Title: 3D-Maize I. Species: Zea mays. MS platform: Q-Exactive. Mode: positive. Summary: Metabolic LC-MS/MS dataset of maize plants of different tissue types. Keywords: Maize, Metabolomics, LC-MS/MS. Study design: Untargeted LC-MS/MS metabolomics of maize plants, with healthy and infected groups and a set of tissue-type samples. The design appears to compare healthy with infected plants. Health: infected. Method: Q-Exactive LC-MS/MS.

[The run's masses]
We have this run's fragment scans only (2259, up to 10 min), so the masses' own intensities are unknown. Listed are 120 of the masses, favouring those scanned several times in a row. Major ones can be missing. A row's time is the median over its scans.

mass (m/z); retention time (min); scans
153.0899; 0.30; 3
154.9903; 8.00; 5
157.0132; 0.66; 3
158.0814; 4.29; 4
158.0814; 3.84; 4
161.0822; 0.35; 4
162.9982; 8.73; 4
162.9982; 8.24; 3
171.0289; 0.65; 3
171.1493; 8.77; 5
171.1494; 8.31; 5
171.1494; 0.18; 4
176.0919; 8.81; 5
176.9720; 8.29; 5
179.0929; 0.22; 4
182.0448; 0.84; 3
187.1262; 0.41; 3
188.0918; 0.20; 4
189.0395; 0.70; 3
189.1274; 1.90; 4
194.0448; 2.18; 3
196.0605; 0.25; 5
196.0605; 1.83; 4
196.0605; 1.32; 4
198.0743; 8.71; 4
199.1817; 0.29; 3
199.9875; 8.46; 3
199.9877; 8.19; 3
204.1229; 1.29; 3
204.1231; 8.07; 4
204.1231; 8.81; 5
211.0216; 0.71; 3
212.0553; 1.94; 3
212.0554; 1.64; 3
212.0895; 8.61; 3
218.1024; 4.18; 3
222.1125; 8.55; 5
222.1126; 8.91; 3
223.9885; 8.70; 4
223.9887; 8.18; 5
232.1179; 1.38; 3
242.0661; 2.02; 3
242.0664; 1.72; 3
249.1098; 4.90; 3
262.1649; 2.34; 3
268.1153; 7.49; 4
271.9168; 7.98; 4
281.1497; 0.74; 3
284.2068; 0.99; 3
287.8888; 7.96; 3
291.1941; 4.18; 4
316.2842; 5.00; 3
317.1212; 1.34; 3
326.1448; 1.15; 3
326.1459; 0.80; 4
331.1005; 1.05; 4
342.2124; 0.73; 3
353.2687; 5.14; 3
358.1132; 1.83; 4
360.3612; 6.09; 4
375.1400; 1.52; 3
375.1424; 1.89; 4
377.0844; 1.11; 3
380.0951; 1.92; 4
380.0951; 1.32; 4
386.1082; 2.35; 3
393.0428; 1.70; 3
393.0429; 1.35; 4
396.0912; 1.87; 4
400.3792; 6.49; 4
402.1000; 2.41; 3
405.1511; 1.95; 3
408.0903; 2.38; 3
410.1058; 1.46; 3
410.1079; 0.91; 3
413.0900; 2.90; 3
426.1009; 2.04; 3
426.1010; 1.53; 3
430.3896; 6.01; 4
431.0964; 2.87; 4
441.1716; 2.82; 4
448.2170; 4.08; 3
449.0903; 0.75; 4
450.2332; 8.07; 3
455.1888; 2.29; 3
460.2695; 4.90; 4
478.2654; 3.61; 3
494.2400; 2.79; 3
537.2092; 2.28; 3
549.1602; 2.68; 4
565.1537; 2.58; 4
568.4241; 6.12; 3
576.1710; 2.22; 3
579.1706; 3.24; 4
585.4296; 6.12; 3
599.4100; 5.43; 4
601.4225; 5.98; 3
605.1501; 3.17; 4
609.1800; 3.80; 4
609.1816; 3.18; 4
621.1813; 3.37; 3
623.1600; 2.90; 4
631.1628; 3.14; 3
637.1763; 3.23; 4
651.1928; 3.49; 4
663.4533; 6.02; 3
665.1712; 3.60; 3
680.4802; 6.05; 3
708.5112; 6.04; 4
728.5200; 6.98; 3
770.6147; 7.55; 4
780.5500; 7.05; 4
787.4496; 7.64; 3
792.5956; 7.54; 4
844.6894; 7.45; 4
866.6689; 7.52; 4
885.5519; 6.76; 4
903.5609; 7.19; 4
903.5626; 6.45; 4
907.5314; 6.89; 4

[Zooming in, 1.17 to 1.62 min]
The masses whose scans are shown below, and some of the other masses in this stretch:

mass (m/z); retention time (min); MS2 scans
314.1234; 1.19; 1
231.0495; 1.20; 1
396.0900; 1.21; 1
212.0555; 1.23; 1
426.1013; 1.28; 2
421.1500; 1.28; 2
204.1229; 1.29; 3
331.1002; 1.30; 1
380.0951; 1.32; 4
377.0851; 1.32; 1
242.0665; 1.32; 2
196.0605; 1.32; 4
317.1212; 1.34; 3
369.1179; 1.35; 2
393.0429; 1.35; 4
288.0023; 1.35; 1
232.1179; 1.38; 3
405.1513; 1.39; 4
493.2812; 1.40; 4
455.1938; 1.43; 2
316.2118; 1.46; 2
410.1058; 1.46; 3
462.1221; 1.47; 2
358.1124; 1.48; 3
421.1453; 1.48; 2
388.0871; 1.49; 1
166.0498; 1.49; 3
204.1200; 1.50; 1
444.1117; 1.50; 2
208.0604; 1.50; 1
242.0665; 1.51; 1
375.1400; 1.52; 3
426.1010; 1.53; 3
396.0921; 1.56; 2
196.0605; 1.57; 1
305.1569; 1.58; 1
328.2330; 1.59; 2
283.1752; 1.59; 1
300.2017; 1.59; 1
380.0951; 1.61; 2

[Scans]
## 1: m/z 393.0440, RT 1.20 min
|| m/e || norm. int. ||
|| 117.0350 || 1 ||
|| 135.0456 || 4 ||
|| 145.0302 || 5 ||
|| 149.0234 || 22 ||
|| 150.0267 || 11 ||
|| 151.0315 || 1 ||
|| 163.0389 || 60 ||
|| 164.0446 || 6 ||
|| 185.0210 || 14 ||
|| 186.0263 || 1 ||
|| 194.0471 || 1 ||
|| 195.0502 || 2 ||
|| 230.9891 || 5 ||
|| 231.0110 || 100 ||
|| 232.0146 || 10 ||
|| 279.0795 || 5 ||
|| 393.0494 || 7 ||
Fragment formulas: 231.0110 C6H8NaO8+, 185.0210 C9H6NaO3+, 163.0389 C9H7O3+, 149.0234 C8H5O3+. Tentatively 2-O-Caffeoylhydroxycitric acid, O=C(O)CC(O)(C(=O)O)C(OC(=O)C=Cc1ccc(O)c(O)c1)C(=O)O (C15H14O11, [M+Na]+). Confidence 0.59.
Candidates for C15H14O11 [M+Na]+, with the chance of each:
  2-O-Caffeoylhydroxycitric acid, O=C(O)CC(O)(C(=O)O)C(OC(=O)C=Cc1ccc(O)c(O)c1)C(=O)O: 0.59
  not listed: 0.41

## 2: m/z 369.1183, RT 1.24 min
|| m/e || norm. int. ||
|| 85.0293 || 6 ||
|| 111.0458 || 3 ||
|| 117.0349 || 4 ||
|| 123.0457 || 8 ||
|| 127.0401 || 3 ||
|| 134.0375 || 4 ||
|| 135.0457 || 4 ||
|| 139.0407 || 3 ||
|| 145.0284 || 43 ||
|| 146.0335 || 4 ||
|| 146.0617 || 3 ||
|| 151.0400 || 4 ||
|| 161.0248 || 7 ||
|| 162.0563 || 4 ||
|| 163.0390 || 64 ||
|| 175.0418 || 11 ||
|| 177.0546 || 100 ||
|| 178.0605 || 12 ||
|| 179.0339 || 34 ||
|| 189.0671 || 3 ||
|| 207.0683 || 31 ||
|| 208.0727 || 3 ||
Ion C17H21O9+, likely [M+H]+ of C17H20O9; structure open. Confidence 0.98.
Candidates for C17H20O9 [M+H]+, with the chance of each:
  4-Feruloylquinic acid, COc1cc(C=CC(=O)OC2C(O)CC(O)(C(=O)O)CC2O)ccc1O: 0.09
  3-O-Feruloylquinic acid, COc1cc(C=CC(=O)OC2CC(O)(C(=O)O)CC(O)C2O)ccc1O: 0.08
  COc1ccc(C=CC(=O)OC2C(O)CC(O)(C(=O)O)CC2O)cc1O: 0.03
  not listed: 0.80

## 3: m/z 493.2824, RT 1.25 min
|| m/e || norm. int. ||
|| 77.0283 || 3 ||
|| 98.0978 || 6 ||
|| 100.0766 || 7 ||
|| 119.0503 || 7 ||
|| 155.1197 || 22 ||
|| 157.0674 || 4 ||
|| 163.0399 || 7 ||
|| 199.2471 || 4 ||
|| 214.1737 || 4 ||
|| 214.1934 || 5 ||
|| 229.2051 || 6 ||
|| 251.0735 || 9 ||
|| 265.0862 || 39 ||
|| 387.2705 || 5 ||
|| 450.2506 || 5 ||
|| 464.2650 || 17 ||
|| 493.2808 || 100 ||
Ion C28H37N4O4+, likely [M+H]+ of C28H36N4O4; structure open. This scan alone may not settle the call. Confidence 0.78.
Candidates for C28H36N4O4 [M+H]+, with the chance of each:
  O=C1C2c3cc(ccc3OC2c2ccc(O)cc2)C2CC(O)=NCCCN1CCCCNCCCN2: 0.27
  O=C1CC2NCCCCNCCCN(CCCN1)C(=O)C1c3cc2ccc3OC1c1ccc(O)cc1: 0.06
  O=C1CC2NCCCNCCCCN(CCCN1)C(=O)C=Cc1ccc(O)c(c1)Oc1ccc2cc1: 0.06
  O=C1CC2NCCCNCCCCN(CCCN1)C(=O)C1c3c(cccc32)OC1c1ccc(O)cc1: 0.05
  not listed: 0.56

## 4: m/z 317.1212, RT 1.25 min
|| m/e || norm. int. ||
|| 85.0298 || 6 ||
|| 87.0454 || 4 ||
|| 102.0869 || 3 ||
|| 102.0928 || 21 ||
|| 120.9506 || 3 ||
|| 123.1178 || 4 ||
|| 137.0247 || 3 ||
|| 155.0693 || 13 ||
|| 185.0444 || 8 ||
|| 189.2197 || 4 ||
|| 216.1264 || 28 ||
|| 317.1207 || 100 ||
Losses from the precursor: C6H10O5 to 155.0693. Ion C12H22NaO8+, likely [M+Na]+ of C12H22O8; structure open.

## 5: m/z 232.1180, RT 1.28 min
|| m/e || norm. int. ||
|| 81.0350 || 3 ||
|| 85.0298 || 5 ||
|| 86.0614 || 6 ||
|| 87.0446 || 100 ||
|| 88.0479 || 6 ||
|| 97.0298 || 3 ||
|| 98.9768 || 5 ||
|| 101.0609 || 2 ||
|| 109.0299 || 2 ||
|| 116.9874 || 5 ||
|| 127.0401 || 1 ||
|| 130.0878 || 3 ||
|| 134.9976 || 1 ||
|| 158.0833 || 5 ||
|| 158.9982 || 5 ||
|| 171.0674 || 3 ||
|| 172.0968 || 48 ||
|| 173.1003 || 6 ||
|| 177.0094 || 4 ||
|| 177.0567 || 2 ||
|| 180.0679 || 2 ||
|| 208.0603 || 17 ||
Losses from the precursor: C2H4O2 to 172.0968. Tentative composition C10H18NO5+. This ion alone may not settle the call. Confidence 0.73.

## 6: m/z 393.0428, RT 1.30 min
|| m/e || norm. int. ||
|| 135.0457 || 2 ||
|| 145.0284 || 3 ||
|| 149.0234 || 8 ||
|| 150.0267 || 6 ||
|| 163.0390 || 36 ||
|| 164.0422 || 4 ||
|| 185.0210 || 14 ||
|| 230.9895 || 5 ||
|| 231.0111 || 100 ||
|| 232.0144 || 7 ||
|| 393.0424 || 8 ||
Assigned ions: 231.0111 C6H8NaO8+, 185.0210 C9H6NaO3+, 163.0390 C9H7O3+. Tentatively 2-O-Caffeoylhydroxycitric acid, O=C(O)CC(O)(C(=O)O)C(OC(=O)C=Cc1ccc(O)c(O)c1)C(=O)O (C15H14O11, [M+Na]+). Confidence 0.59.
Candidates for C15H14O11 [M+Na]+, with the chance of each:
  2-O-Caffeoylhydroxycitric acid, O=C(O)CC(O)(C(=O)O)C(OC(=O)C=Cc1ccc(O)c(O)c1)C(=O)O: 0.59
  not listed: 0.41

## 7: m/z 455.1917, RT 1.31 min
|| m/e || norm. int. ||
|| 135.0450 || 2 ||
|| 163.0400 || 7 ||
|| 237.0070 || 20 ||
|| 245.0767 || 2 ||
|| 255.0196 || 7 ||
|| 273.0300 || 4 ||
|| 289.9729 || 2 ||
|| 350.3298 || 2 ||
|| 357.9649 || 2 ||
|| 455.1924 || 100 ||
Tentative composition C22H31O10+. This scan alone may not settle the call.

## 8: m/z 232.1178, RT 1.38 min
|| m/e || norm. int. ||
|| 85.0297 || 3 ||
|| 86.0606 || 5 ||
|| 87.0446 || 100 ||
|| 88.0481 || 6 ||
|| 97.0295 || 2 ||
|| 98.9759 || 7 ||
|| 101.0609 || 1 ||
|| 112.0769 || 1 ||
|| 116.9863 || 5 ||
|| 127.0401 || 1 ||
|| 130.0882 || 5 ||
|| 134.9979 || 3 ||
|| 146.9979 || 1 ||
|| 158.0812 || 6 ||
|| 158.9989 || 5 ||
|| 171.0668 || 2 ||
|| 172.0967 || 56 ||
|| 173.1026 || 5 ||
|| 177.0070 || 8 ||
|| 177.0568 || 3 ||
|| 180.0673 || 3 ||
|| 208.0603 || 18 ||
Losses from the precursor: C2H4O2 to 172.0967. Tentative composition C10H18NO5+. This ion alone may not settle the call. Confidence 0.70.

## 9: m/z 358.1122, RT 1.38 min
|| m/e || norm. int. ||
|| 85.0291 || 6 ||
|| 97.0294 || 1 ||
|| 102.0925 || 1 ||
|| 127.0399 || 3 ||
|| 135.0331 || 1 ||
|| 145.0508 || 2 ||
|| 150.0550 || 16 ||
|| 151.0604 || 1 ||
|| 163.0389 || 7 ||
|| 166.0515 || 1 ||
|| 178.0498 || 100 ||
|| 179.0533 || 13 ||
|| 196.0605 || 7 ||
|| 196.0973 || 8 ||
Losses from the precursor: C6H12O6 to 178.0498. Fragment formulas: 196.0973 C10H14NO3+, 196.0605 C9H10NO4+, 178.0498 C9H8NO3+, 150.0550 C8H8NO2+. [M+H]+ of C15H19NO9; probably HMBOA + O-Hex, COc1ccc2c(c1)OC(OC1OC(CO)C(O)C(O)C1O)C(=O)N2 or a near isomer. Confidence 0.74.

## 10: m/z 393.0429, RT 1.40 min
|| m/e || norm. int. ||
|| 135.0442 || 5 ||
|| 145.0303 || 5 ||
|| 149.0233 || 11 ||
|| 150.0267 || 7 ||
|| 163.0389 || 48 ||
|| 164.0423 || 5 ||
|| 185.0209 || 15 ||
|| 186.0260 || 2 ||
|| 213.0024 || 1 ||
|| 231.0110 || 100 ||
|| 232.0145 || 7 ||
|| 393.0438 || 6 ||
Fragment formulas: 231.0110 C6H8NaO8+, 185.0209 C9H6NaO3+, 163.0389 C9H7O3+, 149.0233 C8H5O3+, 135.0442 C8H7O2+. Tentatively 2-O-Caffeoylhydroxycitric acid, O=C(O)CC(O)(C(=O)O)C(OC(=O)C=Cc1ccc(O)c(O)c1)C(=O)O (C15H14O11, [M+Na]+). Confidence 0.59.
Candidates for C15H14O11 [M+Na]+, with the chance of each:
  2-O-Caffeoylhydroxycitric acid, O=C(O)CC(O)(C(=O)O)C(OC(=O)C=Cc1ccc(O)c(O)c1)C(=O)O: 0.59
  not listed: 0.41

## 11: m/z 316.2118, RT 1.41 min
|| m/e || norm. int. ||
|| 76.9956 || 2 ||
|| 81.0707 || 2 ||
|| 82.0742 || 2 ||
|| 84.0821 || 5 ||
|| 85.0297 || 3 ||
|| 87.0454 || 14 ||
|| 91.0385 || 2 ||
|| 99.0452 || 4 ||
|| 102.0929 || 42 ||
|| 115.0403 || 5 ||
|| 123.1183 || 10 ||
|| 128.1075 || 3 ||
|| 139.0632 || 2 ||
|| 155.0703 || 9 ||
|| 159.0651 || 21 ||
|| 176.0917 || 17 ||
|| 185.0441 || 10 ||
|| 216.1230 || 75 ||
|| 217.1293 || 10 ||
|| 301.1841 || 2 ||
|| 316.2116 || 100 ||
Tentatively COC(=O)CCC(=O)OCCN1C(C)(C)CC(O)CC1(C)C or a related isomer (C16H29NO5, [M+H]+). This scan alone may not settle the call. Confidence 0.52.
Candidates for C16H29NO5 [M+H]+, with the chance of each:
  COC(=O)CCC(=O)OCCN1C(C)(C)CC(O)CC1(C)C: 0.29
  C=C(CC(=O)OC)OOCCN1C(C)(C)CC(O)CC1(C)C: 0.06
  COC(=O)CCC(=O)OCCN1C(C)(C)CCC(O)C1(C)C: 0.04
  COC(=O)CCC(=O)OC1CC(C)(C)N(CCO)C(C)(C)C1 (in silico): 0.03
  not listed: 0.58

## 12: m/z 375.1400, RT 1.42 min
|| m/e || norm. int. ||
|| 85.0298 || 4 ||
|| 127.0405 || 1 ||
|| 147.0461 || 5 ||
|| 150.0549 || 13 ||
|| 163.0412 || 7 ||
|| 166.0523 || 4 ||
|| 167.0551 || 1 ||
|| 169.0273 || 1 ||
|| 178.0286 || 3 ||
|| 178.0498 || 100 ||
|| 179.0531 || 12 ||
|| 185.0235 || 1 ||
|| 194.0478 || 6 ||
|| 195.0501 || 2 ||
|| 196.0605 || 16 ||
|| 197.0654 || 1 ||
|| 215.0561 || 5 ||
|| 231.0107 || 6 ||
Appears at about the same time as scan 9, and the two masses fit one molecule, C15H19NO9, as [M+H]+ there and [M+NH4]+ here. Fragment formulas: 196.0605 C9H10NO4+, 178.0498 C9H8NO3+. [M+NH4]+ of C15H19NO9; probably HMBOA + O-Hex, COc1ccc2c(c1)OC(OC1OC(CO)C(O)C(O)C1O)C(=O)N2 or a near isomer. Confidence 0.71.

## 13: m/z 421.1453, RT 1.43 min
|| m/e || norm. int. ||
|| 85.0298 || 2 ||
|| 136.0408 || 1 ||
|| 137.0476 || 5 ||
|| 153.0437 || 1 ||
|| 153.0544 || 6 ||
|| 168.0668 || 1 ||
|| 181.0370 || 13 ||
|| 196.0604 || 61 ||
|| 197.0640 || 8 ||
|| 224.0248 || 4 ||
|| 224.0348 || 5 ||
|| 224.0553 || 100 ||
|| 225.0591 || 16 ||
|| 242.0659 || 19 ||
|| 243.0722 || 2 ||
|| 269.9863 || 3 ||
Assigned ions: 242.0659 C10H12NO6+, 224.0553 C10H10NO5+, 196.0604 C9H10NO4+. [M+NH4]+ of C16H21NO11; probably COc1ccc2c(c1OC)OC(OC1OC(CO)C(O)C(O)C1O)C(=O)N2O or a near isomer. Confidence 0.72. Class: Organooxygen compounds.

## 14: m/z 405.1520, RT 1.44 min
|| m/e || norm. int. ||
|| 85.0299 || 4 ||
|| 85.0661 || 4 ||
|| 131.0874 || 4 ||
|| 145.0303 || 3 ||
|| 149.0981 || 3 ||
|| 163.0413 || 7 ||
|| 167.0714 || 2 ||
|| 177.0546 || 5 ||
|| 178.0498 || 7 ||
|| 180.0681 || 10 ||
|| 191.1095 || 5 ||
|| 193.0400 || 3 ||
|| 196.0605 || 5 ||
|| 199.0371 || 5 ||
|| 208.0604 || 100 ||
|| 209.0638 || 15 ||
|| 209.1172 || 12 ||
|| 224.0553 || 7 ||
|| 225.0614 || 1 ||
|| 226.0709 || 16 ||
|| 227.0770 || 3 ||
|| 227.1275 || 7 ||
Assigned ions: 226.0709 C10H12NO5+, 209.1172 C12H17O3+, 208.0604 C10H10NO4+. Tentative composition C16H25N2O10+. Confidence 0.57.
Candidates for C16H21NO10 [M+NH4]+, with the chance of each:
  COc1ccc2c(c1OC)OC(OC1OC(CO)C(O)C(O)C1O)C(=O)N2: 0.38
  CON1C(=O)C(OC2OC(CO)C(O)C(O)C2O)Oc2cc(CO)ccc21: 0.05
  not listed: 0.57

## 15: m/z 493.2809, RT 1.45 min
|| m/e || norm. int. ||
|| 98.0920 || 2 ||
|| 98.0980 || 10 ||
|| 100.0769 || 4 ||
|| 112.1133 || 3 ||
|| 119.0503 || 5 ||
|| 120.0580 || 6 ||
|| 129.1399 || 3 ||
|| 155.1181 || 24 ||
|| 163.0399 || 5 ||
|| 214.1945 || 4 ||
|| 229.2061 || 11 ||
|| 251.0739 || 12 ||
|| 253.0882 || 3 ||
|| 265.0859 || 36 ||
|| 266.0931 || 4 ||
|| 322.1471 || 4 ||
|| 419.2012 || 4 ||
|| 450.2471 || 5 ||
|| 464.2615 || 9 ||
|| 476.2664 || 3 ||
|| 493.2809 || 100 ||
Fragments: 265.0859 C17H13O3+, 163.0399 C9H7O3+, 155.1181 C8H15N2O+. Tentatively O=C1C2c3cc(ccc3OC2c2ccc(O)cc2)C2CC(O)=NCCCN1CCCCNCCCN2 or a related isomer (C28H36N4O4, [M+H]+). Confidence 0.52. Class: 2-arylbenzofuran flavonoids.
Candidates for C28H36N4O4 [M+H]+, with the chance of each:
  O=C1C2c3cc(ccc3OC2c2ccc(O)cc2)C2CC(O)=NCCCN1CCCCNCCCN2: 0.35
  O=C1CC2NCCCNCCCCN(CCCN1)C(=O)C=Cc1ccc(O)c(c1)Oc1ccc2cc1: 0.12
  O=C1CC2NCCCNCCCCN(CCCN1)C(=O)C1c3c(cccc32)OC1c1ccc(O)cc1: 0.11
  O=C1CC2NCCCCNCCCN(CCCN1)C(=O)C1c3cc2ccc3OC1c1ccc(O)cc1: 0.06
  not listed: 0.36

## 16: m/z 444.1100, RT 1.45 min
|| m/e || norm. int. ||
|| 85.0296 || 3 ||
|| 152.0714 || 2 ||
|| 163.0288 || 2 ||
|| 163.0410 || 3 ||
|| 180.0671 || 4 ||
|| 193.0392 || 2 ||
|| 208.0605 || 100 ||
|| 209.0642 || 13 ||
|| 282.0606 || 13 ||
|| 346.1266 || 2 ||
Tentative composition C16H23NNaO12+. This ion alone may not settle the call. Confidence 0.52.

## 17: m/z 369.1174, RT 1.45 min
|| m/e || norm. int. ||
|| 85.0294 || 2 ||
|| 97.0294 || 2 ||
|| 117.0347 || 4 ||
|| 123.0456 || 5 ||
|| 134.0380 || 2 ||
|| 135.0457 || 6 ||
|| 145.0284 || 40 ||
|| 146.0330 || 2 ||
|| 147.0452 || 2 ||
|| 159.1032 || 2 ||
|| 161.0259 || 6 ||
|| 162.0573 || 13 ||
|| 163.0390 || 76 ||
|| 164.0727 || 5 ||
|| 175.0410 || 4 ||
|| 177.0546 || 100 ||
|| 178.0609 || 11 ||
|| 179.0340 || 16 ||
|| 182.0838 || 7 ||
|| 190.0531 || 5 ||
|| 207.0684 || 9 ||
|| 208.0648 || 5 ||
Fragment formulas: 179.0340 C9H7O4+, 177.0546 C10H9O3+, 163.0390 C9H7O3+, 145.0284 C9H5O2+. Ion C17H21O9+, likely [M+H]+ of C17H20O9; structure open. Confidence 0.98.
Candidates for C17H20O9 [M+H]+, with the chance of each:
  4-Feruloylquinic acid, COc1cc(C=CC(=O)OC2C(O)CC(O)(C(=O)O)CC2O)ccc1O: 0.09
  3-O-Feruloylquinic acid, COc1cc(C=CC(=O)OC2CC(O)(C(=O)O)CC(O)C2O)ccc1O: 0.08
  COc1ccc(C=CC(=O)OC2C(O)CC(O)(C(=O)O)CC2O)cc1O: 0.03
  not listed: 0.80

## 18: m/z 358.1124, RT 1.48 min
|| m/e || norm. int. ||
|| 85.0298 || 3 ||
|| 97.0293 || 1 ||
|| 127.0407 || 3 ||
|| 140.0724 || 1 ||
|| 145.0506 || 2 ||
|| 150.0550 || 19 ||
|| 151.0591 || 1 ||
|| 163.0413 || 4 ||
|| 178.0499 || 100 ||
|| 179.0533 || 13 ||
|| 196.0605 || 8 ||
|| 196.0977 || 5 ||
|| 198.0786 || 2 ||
Losses from the precursor: C6H12O6 to 178.0499. Assigned product ions: 196.0977 C10H14NO3+, 196.0605 C9H10NO4+, 178.0499 C9H8NO3+, 150.0550 C8H8NO2+. [M+H]+ of C15H19NO9; probably HMBOA + O-Hex, COc1ccc2c(c1)OC(OC1OC(CO)C(O)C(O)C1O)C(=O)N2 or a near isomer. Confidence 0.75.

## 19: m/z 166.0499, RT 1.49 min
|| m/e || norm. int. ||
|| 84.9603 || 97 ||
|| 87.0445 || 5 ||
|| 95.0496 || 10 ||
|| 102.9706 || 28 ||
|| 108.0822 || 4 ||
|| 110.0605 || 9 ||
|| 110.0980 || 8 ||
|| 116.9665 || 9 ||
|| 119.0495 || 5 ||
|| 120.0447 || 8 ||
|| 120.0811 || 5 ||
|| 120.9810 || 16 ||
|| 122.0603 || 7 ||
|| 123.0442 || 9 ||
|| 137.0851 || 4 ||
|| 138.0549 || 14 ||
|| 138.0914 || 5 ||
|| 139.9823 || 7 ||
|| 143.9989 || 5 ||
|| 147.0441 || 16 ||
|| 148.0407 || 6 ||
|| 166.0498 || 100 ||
Losses from the precursor: CO to 138.0549. Assigned product ions: 138.0549 C7H8NO2+, 123.0442 C7H7O2+, 110.0605 C6H8NO+, 95.0496 C6H7O+. Composition C8H8NO3+; not identified further. May be an in-source fragment.

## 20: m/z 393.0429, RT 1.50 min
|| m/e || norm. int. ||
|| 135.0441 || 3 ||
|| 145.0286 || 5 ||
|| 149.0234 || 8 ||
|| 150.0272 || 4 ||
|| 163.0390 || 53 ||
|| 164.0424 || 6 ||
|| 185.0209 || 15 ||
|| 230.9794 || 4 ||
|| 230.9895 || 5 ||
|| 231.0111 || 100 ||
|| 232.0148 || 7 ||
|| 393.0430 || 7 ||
Fragment formulas: 231.0111 C6H8NaO8+, 185.0209 C9H6NaO3+, 163.0390 C9H7O3+, 149.0234 C8H5O3+. Tentatively 2-O-Caffeoylhydroxycitric acid, O=C(O)CC(O)(C(=O)O)C(OC(=O)C=Cc1ccc(O)c(O)c1)C(=O)O (C15H14O11, [M+Na]+). Confidence 0.59.
Candidates for C15H14O11 [M+Na]+, with the chance of each:
  2-O-Caffeoylhydroxycitric acid, O=C(O)CC(O)(C(=O)O)C(OC(=O)C=Cc1ccc(O)c(O)c1)C(=O)O: 0.59
  not listed: 0.41

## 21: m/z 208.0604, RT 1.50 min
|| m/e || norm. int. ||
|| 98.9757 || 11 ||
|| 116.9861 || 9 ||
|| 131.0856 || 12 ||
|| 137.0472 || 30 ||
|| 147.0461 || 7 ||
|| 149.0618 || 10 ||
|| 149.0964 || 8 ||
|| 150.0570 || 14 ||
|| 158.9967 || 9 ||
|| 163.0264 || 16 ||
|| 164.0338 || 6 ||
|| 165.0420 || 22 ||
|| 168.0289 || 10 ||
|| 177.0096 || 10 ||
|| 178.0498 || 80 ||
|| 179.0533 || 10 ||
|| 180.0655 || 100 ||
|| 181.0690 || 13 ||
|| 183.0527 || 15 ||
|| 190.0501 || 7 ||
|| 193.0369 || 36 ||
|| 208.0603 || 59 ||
Losses from the precursor: CO to 180.0655, CH2O to 178.0498. Assigned product ions: 190.0501 C10H8NO3+, 180.0655 C9H10NO3+, 178.0498 C9H8NO3+, 168.0289 C7H6NO4+, 164.0338 C8H6NO3+. Ion C10H10NO4+, likely [M+H]+ of C10H9NO4; structure open. Confidence 0.88.
Candidates for C10H9NO4 [M+H]+, with the chance of each:
  4,5-dimethoxy-1H-indole-2,3-dione, COc1ccc2c(c1OC)C(=O)C(=O)N2: 0.11
  4,7-dimethoxy-1H-indole-2,3-dione, COc1ccc(OC)c2c1NC(=O)C2=O: 0.09
  4,6-dimethoxy-1H-indole-2,3-dione, COc1cc2c(c(OC)c1)C(=O)C(=O)N2: 0.05
  not listed: 0.75

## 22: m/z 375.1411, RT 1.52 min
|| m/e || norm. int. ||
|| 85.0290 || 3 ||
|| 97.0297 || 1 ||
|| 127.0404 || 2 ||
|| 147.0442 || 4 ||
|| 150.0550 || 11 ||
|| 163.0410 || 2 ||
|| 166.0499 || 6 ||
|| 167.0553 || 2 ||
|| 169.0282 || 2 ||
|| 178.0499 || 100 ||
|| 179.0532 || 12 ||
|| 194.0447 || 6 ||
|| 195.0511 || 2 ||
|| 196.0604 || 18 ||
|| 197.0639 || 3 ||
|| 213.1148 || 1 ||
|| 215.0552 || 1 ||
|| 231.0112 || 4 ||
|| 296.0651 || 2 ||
Appears at about the same time as scan 9, and together they fit one molecule, C15H19NO9, as [M+H]+ there and [M+NH4]+ here. Fragment formulas: 196.0604 C9H10NO4+, 194.0447 C9H8NO4+, 178.0499 C9H8NO3+, 166.0499 C8H8NO3+, 150.0550 C8H8NO2+, 147.0442 C9H7O2+. [M+NH4]+ of C15H19NO9; probably HMBOA + O-Hex, COc1ccc2c(c1)OC(OC1OC(CO)C(O)C(O)C1O)C(=O)N2 or a near isomer. Confidence 0.71.

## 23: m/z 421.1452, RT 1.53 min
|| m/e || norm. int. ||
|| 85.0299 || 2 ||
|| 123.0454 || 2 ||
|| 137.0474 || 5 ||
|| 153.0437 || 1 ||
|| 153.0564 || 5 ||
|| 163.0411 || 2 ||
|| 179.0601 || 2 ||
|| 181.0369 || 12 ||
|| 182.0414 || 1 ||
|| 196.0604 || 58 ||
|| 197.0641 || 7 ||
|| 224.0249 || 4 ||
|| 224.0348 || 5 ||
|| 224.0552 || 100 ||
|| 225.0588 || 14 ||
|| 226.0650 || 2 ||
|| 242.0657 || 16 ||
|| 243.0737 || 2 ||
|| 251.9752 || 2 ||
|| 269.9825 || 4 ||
Assigned product ions: 224.0552 C10H10NO5+, 196.0604 C9H10NO4+. [M+NH4]+ of C16H21NO11; probably COc1ccc2c(c1OC)OC(OC1OC(CO)C(O)C(O)C1O)C(=O)N2O or a near isomer. Confidence 0.72. Class: Organooxygen compounds.

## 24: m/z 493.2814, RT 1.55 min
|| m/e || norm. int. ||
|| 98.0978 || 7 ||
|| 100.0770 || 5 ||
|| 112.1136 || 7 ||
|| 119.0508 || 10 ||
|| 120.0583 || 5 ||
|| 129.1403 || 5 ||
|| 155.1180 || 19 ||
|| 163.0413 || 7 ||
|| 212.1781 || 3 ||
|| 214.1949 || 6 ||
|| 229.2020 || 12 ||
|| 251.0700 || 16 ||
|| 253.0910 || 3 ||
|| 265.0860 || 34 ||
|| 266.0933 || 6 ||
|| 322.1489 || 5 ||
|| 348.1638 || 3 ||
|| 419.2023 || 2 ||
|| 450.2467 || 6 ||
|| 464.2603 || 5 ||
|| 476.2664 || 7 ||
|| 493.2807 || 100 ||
Tentatively O=C1C2c3cc(ccc3OC2c2ccc(O)cc2)C2CC(O)=NCCCN1CCCCNCCCN2 or a related isomer (C28H36N4O4, [M+H]+). Confidence 0.51. Class: 2-arylbenzofuran flavonoids. This scan alone may not settle the call.
Candidates for C28H36N4O4 [M+H]+, with the chance of each:
  O=C1C2c3cc(ccc3OC2c2ccc(O)cc2)C2CC(O)=NCCCN1CCCCNCCCN2: 0.30
  O=C1CC2NCCCCNCCCN(CCCN1)C(=O)C1c3cc2ccc3OC1c1ccc(O)cc1: 0.07
  O=C1CC2NCCCNCCCCN(CCCN1)C(=O)C=Cc1ccc(O)c(c1)Oc1ccc2cc1: 0.06
  O=C1CC2NCCCNCCCCN(CCCN1)C(=O)C1c3c(cccc32)OC1c1ccc(O)cc1: 0.05
  not listed: 0.52

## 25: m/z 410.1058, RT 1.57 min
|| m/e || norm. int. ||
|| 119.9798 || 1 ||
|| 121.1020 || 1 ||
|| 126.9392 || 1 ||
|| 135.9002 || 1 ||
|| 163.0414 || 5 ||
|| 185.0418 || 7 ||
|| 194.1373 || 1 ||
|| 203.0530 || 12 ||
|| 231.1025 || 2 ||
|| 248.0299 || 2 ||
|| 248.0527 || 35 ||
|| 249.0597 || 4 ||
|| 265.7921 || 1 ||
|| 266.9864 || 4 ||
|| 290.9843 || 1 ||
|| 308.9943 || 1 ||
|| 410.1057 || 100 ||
Losses from the precursor: C6H10O5 to 248.0527. Tentative composition C16H21NNaO10+. May be an in-source fragment. Confidence 0.84.

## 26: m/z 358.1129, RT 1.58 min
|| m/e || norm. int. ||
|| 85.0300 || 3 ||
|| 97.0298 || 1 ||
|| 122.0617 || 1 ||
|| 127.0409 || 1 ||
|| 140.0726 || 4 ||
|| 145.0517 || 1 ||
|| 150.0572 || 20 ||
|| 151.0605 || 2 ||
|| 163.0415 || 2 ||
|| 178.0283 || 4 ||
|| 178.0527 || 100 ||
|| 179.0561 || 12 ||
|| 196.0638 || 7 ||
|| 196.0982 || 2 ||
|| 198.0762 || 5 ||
Tentative composition C15H20NO9+. This ion alone may not settle the call. Much of the strong signal is not assigned to this ion.

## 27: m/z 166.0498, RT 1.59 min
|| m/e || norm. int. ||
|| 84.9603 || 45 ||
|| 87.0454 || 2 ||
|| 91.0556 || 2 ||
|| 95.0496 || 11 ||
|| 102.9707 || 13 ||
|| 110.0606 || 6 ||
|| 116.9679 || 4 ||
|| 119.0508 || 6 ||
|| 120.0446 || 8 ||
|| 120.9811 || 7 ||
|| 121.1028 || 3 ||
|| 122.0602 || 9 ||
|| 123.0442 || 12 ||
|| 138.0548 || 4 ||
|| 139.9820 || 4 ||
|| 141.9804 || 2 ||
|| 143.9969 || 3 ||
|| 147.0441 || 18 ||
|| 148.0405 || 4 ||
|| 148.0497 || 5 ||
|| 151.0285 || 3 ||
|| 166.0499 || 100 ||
Losses from the precursor: HNCO to 123.0442, CO2 to 122.0602, CH2O2 to 120.0446. Assigned product ions: 123.0442 C7H7O2+, 122.0602 C7H8NO+, 95.0496 C6H7O+. Composition C8H8NO3+; not identified further. May be an in-source fragment.

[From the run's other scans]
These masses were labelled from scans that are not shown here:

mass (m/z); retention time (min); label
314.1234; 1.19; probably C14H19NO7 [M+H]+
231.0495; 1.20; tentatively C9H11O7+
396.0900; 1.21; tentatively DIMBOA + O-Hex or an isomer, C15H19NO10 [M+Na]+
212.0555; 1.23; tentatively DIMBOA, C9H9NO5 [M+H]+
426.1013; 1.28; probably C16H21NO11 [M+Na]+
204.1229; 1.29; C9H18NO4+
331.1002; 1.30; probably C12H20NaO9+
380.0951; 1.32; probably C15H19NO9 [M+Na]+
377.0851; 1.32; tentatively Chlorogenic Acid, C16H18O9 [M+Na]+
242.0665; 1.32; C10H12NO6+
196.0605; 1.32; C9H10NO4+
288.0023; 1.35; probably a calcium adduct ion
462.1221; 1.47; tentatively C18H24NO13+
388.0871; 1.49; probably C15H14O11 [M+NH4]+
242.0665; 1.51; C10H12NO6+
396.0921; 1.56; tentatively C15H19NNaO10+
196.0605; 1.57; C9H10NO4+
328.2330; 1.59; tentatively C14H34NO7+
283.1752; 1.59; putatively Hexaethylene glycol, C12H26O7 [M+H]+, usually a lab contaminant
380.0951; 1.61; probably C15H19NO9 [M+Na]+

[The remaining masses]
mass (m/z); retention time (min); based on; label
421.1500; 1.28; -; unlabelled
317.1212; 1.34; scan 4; probably C12H22O8 [M+Na]+
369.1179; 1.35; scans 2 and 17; probably C17H20O9 [M+H]+
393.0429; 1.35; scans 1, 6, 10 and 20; tentatively 2-O-Caffeoylhydroxycitric acid, C15H14O11 [M+Na]+
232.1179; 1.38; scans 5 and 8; tentatively C10H18NO5+
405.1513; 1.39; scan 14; tentatively C16H25N2O10+
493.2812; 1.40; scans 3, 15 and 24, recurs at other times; tentatively O=C1C2c3cc(ccc3OC2c2ccc(O)cc2)C2CC(O)=NCCCN1CCCCNCCCN2 or an isomer, C28H36N4O4 [M+H]+ (perhaps background, or a peak's tail)
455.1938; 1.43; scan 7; tentatively C22H31O10+
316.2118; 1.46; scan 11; tentatively COC(=O)CCC(=O)OCCN1C(C)(C)CC(O)CC1(C)C or an isomer, C16H29NO5 [M+H]+, usually a lab contaminant
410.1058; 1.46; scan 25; tentatively C16H21NNaO10+
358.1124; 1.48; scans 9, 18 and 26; likely HMBOA + O-Hex or an isomer, C15H19NO9 [M+H]+
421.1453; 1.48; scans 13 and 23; likely COc1ccc2c(c1OC)OC(OC1OC(CO)C(O)C(O)C1O)C(=O)N2O or an isomer, C16H21NO11 [M+NH4]+
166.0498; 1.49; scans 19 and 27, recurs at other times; probably C8H8NO3+ (perhaps background, or a peak's tail)
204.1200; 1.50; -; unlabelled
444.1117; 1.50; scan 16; tentatively C16H23NNaO12+
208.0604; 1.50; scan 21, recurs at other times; probably C10H9NO4 [M+H]+ (perhaps background, or a peak's tail)
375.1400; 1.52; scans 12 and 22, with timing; probably [M+NH4]+ of the molecule that gives 358.1124 (likely HMBOA + O-Hex or an isomer)
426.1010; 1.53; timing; probably [M+Na]+ of the molecule that gives 421.1453 (C16H21NO11)
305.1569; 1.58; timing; probably [M+Na]+ of the molecule that gives 283.1752 (putatively Hexaethylene glycol), usually a lab contaminant
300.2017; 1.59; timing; probably [M+NH4]+ of the molecule that gives 283.1752 (putatively Hexaethylene glycol), usually a lab contaminant

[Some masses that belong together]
- At 1.48 min, 2 masses probably come from one molecule, likely HMBOA + O-Hex or an isomer (C15H19NO9): 358.1124 [M+H]+ and 375.1400 [M+NH4]+.
- At 1.48 min, 2 masses probably come from one molecule, likely COc1ccc2c(c1OC)OC(OC1OC(CO)C(O)C(O)C1O)C(=O)N2O or an isomer (C16H21NO11): 421.1453 [M+NH4]+ and 426.1010 [M+Na]+.
- At 1.59 min, 3 masses probably come from one molecule, putatively Hexaethylene glycol (C12H26O7), usually a lab contaminant: 283.1752 [M+H]+, 305.1569 [M+Na]+ and 300.2017 [M+NH4]+.